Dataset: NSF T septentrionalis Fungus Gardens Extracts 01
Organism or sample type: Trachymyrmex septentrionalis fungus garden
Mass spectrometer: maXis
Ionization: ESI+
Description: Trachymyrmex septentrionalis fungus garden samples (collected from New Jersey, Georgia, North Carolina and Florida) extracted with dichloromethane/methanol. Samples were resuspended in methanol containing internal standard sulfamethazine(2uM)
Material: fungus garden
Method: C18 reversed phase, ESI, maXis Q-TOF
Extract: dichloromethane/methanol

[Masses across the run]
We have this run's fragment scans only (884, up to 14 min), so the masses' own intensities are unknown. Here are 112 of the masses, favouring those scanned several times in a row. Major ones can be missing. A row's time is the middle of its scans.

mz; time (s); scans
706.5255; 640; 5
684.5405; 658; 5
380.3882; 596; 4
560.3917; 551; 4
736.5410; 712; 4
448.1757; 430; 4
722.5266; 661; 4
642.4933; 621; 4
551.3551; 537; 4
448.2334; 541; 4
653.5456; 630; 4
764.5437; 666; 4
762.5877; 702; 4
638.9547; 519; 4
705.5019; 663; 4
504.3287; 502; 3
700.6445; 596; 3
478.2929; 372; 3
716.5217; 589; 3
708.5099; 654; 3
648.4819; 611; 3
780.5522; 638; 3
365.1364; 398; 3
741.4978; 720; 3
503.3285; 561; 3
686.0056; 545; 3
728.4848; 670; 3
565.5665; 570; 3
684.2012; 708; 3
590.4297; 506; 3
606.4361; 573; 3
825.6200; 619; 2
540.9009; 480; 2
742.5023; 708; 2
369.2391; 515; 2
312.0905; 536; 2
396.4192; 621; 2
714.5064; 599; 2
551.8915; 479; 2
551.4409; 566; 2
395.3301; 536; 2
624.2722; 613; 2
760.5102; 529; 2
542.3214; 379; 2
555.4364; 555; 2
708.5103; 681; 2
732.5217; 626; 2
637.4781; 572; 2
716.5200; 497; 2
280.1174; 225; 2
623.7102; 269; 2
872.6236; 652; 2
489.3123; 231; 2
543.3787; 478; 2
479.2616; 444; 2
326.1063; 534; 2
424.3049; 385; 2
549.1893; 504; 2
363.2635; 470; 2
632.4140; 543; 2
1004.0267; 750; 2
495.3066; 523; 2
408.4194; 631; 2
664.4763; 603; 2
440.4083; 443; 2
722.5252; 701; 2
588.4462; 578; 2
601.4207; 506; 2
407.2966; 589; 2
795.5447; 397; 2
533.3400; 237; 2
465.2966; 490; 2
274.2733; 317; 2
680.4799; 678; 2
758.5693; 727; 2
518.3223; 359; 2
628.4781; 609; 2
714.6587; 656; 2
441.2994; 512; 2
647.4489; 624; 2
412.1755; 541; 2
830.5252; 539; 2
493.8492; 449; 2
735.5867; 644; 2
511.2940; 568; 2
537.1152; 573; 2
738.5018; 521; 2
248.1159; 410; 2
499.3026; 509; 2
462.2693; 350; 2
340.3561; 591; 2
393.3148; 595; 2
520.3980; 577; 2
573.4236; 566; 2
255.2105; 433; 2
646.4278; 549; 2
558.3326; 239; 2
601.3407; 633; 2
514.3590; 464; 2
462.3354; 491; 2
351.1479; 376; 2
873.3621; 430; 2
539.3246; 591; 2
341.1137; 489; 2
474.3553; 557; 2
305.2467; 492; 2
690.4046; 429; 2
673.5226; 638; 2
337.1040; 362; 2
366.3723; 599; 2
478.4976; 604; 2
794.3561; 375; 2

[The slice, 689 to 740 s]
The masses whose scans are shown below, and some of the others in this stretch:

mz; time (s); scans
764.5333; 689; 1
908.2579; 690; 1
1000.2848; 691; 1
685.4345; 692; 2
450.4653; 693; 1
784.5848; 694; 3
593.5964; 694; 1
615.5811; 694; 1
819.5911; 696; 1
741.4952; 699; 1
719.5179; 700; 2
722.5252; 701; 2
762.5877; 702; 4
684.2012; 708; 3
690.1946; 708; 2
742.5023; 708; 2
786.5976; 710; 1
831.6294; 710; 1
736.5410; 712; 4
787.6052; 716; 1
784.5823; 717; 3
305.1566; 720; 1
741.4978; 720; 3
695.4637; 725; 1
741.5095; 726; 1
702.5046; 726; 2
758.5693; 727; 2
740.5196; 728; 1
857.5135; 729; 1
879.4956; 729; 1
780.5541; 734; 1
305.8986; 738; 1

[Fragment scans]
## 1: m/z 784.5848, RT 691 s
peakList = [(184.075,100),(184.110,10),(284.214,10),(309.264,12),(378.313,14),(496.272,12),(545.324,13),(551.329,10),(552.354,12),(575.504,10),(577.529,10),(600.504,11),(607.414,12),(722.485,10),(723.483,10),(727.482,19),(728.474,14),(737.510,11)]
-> Ion C44H83NO8P+, likely [M+H]+ of C44H82NO8P; structure open. Confidence 0.81. Class: Glycerophospholipids.
Peaks: 577.529 C34H74O4P+; 575.504 C37H67O4+; 545.324 C28H50O8P+; 378.313 C20H45NO3P+; 184.110 C6H19NO3P+; 184.075 C12H10NO+

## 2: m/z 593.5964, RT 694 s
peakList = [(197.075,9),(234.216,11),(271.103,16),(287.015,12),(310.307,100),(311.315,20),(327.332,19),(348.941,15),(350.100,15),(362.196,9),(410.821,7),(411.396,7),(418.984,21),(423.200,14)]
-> Ion formula probably C38H77N2O2+. Much of the strong signal is not assigned to this ion.

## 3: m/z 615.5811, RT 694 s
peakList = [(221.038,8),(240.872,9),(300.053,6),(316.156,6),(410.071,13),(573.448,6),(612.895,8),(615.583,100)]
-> Ion formula probably C38H76N2NaO2+. Another ion of the same compound would help confirm this.

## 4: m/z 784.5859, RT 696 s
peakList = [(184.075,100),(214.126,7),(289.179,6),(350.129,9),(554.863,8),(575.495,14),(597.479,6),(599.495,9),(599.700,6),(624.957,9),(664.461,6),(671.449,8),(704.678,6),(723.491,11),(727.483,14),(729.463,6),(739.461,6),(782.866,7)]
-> Ion C44H83NO8P+, likely [M+H]+ of C44H82NO8P; structure open. Confidence 0.84. Class: Glycerophospholipids.
Peaks: 289.179 C18H25O3+; 184.075 C12H10NO+

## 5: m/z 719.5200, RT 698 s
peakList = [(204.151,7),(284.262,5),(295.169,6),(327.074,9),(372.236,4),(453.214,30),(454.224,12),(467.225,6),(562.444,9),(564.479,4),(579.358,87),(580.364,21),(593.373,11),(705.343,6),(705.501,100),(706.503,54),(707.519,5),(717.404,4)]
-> Ion formula probably C39H76O9P+. This scan alone may not settle the call. Much of the strong signal is not assigned to this ion.

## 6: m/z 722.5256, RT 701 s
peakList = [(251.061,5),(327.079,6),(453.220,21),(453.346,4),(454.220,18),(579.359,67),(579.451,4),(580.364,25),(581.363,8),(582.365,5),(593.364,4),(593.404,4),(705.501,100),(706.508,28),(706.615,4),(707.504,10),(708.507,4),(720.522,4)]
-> Precursor loses NH3 to 705.501. Tentative formulas, best first: C47H68N3O3+ 0.66. If C47H68N3O3+: fragment formulas: 705.501 C47H65N2O3+, 579.359 C38H47N2O3+.

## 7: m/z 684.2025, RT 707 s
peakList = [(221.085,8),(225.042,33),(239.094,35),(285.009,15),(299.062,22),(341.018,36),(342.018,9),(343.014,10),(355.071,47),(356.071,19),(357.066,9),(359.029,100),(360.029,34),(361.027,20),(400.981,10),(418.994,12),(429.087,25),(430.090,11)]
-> Likely siloxane background ion. Confidence 0.95.

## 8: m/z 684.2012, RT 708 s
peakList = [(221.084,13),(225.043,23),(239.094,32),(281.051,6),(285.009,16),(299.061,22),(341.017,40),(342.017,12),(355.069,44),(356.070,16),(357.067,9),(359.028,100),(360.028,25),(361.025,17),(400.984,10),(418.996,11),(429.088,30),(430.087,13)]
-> Likely siloxane background ion. Confidence 0.95.

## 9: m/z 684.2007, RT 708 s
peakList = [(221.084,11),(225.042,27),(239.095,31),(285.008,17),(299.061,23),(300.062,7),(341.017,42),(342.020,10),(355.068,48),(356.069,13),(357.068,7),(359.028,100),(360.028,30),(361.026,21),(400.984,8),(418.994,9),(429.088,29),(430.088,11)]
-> Likely siloxane background ion. Confidence 0.95.

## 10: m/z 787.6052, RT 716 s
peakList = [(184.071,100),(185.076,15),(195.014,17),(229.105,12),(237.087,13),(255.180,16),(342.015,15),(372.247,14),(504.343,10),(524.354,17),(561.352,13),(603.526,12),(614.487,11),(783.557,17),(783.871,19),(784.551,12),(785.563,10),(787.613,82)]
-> Ion formula probably C44H85NO8P+. The selected precursor is its M+1 isotope peak.

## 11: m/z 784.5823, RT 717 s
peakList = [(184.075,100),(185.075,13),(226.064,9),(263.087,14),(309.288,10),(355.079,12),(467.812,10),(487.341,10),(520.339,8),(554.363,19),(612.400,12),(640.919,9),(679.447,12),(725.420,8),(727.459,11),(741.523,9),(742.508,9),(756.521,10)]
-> Likely the lipid PC 36:3 (C44H82NO8P, [M+H]+). Confidence 0.79.
Peaks: 612.400 C33H59NO7P+ (loss of C11H24O); 520.339 C26H51NO7P+; 184.075 C12H10NO+

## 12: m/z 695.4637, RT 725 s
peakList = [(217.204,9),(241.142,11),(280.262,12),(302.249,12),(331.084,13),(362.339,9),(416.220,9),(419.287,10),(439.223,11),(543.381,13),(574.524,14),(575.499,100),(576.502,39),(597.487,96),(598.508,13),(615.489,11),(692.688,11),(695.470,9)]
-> Likely the lipid PA 34:2 (C37H69O8P, [M+Na]+). This scan alone may not settle the call. Confidence 0.77.
Peaks: 597.487 C37H66NaO4+ (loss of H3PO4); 575.499 C35H68NaO4+ (loss of C2HO4P); 439.223 C21H37NaO6P+; 241.142 C11H22NaO4+

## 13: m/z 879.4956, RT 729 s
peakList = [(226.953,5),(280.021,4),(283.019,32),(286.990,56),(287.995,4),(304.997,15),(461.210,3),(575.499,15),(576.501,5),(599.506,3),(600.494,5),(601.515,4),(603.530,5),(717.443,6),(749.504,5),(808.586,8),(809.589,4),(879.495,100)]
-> Tentatively the lipid PI 36:5 (C45H77O13P, [M+Na]+). This scan alone may not settle the call. Confidence 0.70.
Peaks: 879.495 C45H77NaO13P+ precursor; 603.530 C37H72NaO4+; 601.515 C37H70NaO4+; 575.499 C35H68NaO4+; 283.019 C6H13NaO9P+

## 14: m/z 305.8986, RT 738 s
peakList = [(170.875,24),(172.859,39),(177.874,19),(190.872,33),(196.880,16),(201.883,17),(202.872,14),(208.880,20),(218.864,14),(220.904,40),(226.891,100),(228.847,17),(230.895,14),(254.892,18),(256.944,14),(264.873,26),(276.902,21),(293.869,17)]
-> Likely inorganic or metal-containing ion. Confidence 0.65.

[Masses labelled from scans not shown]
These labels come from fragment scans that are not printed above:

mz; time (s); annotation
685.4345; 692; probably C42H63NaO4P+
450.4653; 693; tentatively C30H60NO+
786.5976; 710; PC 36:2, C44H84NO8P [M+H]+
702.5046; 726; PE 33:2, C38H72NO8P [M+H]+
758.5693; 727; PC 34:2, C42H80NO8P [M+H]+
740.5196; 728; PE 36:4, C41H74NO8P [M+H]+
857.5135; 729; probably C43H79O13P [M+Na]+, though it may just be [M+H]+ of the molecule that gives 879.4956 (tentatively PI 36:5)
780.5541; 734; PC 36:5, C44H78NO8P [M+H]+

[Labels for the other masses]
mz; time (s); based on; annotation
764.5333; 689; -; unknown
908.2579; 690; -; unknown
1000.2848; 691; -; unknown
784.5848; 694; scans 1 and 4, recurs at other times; probably C44H82NO8P [M+H]+ (perhaps background, or a peak's tail)
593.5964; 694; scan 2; tentatively C38H77N2O2+ (the spectrum may be mixed)
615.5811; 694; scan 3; tentatively C38H76N2NaO2+
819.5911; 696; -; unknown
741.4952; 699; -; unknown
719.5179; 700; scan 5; tentatively C39H76O9P+ (the spectrum may be mixed)
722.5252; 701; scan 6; unknown
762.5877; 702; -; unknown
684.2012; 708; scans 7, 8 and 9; probably a siloxane background ion
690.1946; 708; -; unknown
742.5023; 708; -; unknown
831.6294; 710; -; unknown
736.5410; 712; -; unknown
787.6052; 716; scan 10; perhaps an isotope peak of C44H85NO8P+
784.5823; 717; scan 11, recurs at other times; likely PC 36:3, C44H82NO8P [M+H]+ (perhaps background, or a peak's tail)
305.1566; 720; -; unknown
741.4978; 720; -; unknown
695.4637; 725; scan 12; likely PA 34:2, C37H69O8P [M+Na]+
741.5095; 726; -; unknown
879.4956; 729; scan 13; tentatively PI 36:5, C45H77O13P [M+Na]+
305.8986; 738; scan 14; probably an inorganic or metal-containing ion